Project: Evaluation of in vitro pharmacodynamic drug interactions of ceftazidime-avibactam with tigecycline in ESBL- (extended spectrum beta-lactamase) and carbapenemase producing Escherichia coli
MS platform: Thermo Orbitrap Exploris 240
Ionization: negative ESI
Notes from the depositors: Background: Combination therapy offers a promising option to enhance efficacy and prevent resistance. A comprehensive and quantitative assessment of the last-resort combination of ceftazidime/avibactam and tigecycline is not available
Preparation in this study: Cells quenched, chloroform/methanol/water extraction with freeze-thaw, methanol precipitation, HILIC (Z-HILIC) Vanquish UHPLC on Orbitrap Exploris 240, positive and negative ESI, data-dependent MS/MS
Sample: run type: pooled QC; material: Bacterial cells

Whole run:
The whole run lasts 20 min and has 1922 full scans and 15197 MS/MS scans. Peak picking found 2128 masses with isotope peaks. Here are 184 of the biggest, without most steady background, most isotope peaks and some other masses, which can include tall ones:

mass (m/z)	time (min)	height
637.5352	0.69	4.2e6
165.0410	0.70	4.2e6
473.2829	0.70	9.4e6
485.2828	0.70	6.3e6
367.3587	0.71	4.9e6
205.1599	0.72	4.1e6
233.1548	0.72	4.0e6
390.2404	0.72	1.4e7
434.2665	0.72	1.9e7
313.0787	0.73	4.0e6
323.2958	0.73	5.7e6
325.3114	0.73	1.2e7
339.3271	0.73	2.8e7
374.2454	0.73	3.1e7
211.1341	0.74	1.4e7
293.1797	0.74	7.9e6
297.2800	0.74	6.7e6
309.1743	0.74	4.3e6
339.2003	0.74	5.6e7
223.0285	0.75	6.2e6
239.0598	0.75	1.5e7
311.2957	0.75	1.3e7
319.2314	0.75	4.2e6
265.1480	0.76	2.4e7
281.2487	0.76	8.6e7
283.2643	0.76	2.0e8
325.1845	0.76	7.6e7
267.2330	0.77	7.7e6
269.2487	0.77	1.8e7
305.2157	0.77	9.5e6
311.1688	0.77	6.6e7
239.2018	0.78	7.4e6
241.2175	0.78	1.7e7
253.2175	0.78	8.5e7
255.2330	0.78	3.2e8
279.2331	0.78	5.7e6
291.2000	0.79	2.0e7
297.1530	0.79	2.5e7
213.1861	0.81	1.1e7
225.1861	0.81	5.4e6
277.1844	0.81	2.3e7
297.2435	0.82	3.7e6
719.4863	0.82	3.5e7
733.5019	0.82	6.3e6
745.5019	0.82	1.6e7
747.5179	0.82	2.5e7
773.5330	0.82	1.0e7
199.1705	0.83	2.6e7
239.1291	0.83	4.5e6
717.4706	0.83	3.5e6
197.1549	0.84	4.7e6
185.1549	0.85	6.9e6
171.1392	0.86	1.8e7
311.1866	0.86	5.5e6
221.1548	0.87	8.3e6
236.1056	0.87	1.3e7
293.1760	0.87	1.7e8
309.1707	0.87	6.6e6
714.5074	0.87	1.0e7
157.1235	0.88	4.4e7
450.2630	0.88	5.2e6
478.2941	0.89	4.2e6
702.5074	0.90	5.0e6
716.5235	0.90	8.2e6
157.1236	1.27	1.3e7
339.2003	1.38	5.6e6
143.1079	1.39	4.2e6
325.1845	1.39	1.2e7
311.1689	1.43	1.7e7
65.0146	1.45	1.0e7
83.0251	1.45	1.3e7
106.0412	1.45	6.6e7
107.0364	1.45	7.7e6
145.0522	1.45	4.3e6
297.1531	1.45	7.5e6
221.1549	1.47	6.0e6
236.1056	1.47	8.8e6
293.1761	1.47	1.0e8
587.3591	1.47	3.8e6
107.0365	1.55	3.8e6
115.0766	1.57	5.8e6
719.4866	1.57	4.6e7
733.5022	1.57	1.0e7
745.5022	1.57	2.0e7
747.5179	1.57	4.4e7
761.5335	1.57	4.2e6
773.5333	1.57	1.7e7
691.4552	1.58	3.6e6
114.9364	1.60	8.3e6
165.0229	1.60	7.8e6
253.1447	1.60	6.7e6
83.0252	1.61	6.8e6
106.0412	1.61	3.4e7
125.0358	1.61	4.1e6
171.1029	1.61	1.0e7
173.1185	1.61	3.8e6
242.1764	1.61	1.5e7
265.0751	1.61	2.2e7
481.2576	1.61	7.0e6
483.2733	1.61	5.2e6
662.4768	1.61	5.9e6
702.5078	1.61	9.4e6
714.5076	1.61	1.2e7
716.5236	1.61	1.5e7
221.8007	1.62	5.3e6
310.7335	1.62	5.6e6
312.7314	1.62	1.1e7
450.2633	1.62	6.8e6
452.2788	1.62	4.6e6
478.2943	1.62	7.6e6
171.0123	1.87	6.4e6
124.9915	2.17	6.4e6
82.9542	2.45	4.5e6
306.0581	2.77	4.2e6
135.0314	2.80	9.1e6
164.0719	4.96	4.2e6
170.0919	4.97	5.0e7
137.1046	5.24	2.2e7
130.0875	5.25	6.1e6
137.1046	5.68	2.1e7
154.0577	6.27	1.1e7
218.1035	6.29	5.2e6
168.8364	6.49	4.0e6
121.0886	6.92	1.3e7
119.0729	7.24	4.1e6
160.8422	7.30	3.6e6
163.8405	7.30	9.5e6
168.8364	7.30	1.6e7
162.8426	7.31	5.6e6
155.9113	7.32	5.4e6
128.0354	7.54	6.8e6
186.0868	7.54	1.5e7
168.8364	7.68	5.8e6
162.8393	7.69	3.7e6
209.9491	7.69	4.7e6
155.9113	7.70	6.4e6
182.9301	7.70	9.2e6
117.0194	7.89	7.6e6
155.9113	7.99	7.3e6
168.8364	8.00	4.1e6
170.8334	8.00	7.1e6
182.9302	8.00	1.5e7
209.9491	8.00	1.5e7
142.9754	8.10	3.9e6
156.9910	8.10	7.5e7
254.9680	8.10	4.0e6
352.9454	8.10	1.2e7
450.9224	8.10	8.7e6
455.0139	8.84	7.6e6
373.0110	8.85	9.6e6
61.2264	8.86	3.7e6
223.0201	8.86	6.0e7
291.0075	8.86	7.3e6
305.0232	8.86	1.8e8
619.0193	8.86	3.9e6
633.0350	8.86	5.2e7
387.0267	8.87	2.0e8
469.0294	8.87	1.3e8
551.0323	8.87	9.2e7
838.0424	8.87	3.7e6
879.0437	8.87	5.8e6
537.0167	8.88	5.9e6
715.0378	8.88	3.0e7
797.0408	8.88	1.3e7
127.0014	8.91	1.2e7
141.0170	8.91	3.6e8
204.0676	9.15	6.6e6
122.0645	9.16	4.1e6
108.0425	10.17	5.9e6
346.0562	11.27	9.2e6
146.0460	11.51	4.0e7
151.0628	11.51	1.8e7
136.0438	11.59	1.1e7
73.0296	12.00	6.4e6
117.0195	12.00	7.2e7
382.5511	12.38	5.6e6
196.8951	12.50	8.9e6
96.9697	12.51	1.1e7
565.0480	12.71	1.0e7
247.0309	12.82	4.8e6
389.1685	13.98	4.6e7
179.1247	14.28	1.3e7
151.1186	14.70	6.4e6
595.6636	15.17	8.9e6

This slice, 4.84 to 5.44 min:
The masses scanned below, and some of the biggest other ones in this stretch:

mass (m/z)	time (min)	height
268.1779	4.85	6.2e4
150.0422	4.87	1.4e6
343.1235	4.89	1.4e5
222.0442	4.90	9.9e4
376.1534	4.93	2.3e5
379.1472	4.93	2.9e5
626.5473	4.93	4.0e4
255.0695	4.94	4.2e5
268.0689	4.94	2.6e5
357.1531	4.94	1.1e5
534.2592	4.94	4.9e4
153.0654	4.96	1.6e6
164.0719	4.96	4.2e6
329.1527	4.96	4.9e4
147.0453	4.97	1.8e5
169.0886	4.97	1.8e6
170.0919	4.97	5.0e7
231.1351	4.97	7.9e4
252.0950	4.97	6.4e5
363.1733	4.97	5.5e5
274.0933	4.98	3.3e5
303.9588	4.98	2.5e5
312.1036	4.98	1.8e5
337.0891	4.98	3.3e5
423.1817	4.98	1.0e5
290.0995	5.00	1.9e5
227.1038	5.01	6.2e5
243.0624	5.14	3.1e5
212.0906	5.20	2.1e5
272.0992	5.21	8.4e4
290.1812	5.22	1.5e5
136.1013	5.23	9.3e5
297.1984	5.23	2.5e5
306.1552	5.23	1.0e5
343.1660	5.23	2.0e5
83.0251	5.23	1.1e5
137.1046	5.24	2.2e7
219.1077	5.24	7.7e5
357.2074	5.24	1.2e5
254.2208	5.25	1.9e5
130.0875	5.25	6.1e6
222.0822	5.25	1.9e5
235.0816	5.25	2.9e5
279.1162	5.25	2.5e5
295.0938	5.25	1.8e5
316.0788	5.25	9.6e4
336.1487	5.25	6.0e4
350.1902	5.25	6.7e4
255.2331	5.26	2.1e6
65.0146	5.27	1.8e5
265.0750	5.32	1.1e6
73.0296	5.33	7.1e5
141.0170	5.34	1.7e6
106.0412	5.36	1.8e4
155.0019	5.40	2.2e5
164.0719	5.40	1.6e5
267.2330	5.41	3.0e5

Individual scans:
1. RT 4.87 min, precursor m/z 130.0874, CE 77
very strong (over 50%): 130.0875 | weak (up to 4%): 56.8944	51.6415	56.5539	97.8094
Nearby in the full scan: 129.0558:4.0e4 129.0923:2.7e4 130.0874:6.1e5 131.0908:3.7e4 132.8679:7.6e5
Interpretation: The ion is C6H12NO2-. This scan alone may not settle the call.

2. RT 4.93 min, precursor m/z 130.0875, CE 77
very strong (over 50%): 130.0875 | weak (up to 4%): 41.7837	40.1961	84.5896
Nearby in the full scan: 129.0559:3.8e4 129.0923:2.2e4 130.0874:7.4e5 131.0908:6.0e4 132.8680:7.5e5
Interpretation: The ion is C6H12NO2-. This scan alone may not settle the call.

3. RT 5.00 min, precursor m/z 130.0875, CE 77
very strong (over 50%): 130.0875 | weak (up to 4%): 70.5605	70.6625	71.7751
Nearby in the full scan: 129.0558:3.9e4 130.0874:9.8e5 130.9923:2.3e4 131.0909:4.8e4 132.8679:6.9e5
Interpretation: The ion is C6H12NO2-. This scan alone may not settle the call.

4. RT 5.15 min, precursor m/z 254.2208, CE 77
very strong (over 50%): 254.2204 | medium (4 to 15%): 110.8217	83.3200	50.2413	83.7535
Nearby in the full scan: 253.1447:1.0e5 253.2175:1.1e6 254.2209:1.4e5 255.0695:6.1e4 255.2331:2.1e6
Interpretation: The ion is C16H29O2-. The selected precursor is its M+1 isotope peak.

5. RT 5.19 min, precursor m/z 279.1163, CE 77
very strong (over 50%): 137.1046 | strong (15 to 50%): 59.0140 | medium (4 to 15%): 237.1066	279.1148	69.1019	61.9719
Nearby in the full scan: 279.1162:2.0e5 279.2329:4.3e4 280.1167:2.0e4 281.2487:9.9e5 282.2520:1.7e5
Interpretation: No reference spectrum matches. Formula: undetermined. Losses from the precursor: C2H2O to 237.1066.

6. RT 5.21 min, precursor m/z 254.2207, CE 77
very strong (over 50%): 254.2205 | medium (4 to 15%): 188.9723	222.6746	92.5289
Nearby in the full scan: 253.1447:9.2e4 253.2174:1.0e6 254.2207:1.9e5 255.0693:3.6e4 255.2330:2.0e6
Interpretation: Ion formula probably C16H29O2-. The selected precursor is its M+1 isotope peak.

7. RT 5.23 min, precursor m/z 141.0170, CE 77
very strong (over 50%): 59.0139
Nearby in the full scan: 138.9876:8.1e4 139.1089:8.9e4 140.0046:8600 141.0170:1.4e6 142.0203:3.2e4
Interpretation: Ion formula probably C4H6NaO4-. Another ion of the same compound would help confirm this. (p = 0.86).
Fragment ions:
  59.0139 = C2H3O2-

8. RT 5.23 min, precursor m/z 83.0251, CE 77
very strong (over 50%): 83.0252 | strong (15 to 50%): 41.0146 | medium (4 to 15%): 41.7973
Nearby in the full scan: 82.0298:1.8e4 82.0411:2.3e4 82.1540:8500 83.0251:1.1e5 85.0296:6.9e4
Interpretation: The ion is C3H3N2O-. This scan alone may not settle the call. (p = 0.98).
Ranked candidates for C3H4N2O [M-H]-:
  1,3-Dihydroimidazol-2-one, O=c1[nH]cc[nH]1 (0.26)
  4H-1,3-oxazol-5-imine, N=C1CN=CO1 (0.05)
  Cyanoacetamide, N#CCC(N)=O (0.04)
  something else (0.65)

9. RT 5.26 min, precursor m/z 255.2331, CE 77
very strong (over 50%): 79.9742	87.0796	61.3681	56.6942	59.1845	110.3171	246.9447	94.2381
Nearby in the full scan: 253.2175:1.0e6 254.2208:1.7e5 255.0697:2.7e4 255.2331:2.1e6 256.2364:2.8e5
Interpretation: The ion is C16H31O2-. Some main peaks are unassigned, so the spectrum may be mixed.

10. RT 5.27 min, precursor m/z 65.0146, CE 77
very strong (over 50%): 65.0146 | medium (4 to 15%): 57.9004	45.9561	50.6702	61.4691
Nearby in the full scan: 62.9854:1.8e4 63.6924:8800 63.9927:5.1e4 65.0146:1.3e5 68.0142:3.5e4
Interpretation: Ion formula probably C3HN2-. This scan alone may not settle the call.

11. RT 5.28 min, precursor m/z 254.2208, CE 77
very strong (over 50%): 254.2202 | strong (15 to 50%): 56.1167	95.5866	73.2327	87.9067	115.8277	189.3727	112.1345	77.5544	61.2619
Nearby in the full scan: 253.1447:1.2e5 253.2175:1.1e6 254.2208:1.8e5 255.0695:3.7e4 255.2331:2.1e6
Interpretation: The ion is C16H29O2-. The selected precursor is its M+1 isotope peak.

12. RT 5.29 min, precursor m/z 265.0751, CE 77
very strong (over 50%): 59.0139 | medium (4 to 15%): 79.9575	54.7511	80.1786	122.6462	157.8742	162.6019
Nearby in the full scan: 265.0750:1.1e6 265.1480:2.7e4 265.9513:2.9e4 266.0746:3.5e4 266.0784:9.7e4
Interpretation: Ion formula probably C10H17O6S-. (p = 0.74).
Fragment ions:
  59.0139 = C2H3O2-

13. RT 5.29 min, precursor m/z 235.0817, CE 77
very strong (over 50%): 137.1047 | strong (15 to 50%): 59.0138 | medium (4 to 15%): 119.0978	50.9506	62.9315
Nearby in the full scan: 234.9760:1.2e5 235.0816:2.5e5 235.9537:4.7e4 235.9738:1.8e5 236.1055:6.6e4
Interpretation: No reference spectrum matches. Formula: undetermined. Losses from the precursor: H3PO4 to 137.1047.

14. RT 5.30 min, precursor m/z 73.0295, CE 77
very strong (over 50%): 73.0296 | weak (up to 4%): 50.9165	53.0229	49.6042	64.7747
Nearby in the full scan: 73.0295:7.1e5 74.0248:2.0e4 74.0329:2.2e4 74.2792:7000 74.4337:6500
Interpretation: The ion is C3H5O2-. This scan alone may not settle the call.

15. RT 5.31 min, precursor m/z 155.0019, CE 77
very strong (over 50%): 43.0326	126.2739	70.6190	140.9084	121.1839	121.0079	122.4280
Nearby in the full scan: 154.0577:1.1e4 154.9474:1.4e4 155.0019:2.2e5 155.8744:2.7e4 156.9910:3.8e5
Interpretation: Ion formula probably C3H7O5S-. Another ion of the same compound would help confirm this. Some main peaks are unassigned, so the spectrum may be mixed.

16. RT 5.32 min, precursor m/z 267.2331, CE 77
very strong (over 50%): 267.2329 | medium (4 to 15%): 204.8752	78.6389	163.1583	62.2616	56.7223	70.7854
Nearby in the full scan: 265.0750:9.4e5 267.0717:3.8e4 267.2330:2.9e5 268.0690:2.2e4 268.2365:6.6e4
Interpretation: Ion formula probably C17H31O2-. This scan alone may not settle the call.

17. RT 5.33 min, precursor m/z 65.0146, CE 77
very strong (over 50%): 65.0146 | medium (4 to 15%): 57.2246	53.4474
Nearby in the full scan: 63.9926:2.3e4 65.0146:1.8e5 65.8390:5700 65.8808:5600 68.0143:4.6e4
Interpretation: Ion formula probably C3HN2-. This scan alone may not settle the call.

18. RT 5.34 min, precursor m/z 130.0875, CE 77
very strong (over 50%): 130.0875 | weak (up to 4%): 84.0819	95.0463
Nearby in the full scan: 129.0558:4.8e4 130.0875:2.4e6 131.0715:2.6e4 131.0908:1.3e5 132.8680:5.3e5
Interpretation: The ion is C6H12NO2-. This scan alone may not settle the call. (p = 0.98).
Fragment ions:
  130.0875 = C6H12NO2- (precursor)
  84.0819 = C5H10N-

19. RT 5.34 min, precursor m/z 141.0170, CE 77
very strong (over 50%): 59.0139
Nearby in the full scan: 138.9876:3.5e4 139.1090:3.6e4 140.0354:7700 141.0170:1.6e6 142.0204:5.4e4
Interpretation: Ion formula probably C4H6NaO4-. Another ion of the same compound would help confirm this. (p = 0.83).
Fragment ions:
  59.0139 = C2H3O2-

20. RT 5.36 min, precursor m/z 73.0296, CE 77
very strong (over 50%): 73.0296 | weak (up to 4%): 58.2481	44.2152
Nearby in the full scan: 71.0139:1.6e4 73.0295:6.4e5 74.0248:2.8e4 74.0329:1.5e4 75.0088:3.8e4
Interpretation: Ion formula probably C3H5O2-. This scan alone may not settle the call.

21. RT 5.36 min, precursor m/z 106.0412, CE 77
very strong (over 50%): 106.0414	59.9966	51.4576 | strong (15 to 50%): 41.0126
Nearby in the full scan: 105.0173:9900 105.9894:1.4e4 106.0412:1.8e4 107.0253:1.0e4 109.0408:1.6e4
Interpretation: The ion is C5H4N3-. This scan alone may not settle the call. Some main peaks are unassigned, so the spectrum may be mixed.

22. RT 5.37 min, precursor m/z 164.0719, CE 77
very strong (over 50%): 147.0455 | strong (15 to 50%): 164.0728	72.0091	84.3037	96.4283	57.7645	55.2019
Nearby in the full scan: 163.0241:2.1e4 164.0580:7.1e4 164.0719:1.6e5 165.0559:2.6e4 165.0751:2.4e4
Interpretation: C9H11NO2, seen as [M-H]-; assigned to Phenylalanine, NC(Cc1ccccc1)C(=O)O. (p = 0.97). Class: Carboxylic acids and derivatives.
Fragment ions:
  164.0728 = C9H10NO2- (precursor)
  147.0455 = C9H7O2-
  72.0091 = C2H2NO2-
Ranked candidates for C9H11NO2 [M-H]-:
  Phenylalanine, NC(Cc1ccccc1)C(=O)O (0.97)
  something else (0.03)

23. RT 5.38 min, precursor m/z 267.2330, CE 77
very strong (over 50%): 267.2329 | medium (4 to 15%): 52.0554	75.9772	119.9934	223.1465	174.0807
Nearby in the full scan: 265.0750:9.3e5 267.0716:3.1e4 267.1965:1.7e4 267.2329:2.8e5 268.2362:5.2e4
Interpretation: Ion formula probably C17H31O2-.

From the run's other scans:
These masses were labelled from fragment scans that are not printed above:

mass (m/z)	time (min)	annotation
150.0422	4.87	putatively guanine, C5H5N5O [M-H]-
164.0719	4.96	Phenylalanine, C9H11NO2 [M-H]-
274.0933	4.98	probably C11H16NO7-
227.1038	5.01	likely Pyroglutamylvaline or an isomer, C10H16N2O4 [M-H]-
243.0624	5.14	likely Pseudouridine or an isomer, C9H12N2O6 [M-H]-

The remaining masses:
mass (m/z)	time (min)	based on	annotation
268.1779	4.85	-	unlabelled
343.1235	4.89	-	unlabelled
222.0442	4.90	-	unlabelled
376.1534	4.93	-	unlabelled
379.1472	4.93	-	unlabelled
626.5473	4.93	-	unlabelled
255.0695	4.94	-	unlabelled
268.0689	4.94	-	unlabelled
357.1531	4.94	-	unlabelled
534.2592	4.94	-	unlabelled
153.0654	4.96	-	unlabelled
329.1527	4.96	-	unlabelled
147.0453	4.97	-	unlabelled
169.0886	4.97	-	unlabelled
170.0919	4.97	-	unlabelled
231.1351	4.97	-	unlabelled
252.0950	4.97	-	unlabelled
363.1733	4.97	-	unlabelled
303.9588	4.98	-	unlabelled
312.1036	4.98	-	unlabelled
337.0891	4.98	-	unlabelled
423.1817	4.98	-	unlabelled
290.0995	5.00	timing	probably [M+NO3]- of the molecule that gives 227.1038 (likely Pyroglutamylvaline or an isomer)
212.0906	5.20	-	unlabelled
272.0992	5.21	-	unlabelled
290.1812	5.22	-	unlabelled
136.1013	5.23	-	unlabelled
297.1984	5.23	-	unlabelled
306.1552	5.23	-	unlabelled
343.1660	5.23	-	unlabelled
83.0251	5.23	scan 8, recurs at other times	probably C3H3N2O- (perhaps background, or a peak's tail)
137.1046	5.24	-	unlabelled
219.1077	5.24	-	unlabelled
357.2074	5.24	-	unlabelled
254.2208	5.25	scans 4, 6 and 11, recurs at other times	perhaps an isotope peak of C16H29O2- (perhaps background, or a peak's tail)
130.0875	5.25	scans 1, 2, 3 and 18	probably C6H12NO2-
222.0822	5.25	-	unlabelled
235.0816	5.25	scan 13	unlabelled
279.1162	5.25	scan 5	unlabelled
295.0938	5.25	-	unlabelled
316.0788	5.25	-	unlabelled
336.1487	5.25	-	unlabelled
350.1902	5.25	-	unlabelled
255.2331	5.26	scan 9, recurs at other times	probably C16H31O2- (the spectrum may be mixed) (perhaps background, or a peak's tail)
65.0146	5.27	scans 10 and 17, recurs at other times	tentatively C3HN2- (perhaps background, or a peak's tail)
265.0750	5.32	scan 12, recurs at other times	tentatively C10H17O6S- (perhaps background, or a peak's tail)
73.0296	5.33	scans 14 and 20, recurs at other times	probably C3H5O2- (perhaps background, or a peak's tail)
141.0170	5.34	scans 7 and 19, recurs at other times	tentatively C4H6NaO4- (perhaps background, or a peak's tail)
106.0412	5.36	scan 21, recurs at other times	probably C5H4N3- (the spectrum may be mixed) (perhaps background, or a peak's tail)
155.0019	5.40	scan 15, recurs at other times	tentatively C3H7O5S- (the spectrum may be mixed) (perhaps background, or a peak's tail)
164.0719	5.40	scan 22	Phenylalanine, C9H11NO2 [M-H]-
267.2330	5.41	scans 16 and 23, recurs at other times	tentatively C17H31O2- (perhaps background, or a peak's tail)

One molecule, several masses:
- At 5.01 min, 2 masses probably come from one molecule, likely Pyroglutamylvaline or an isomer (C10H16N2O4): 227.1038 [M-H]- and 290.0995 [M+NO3]-.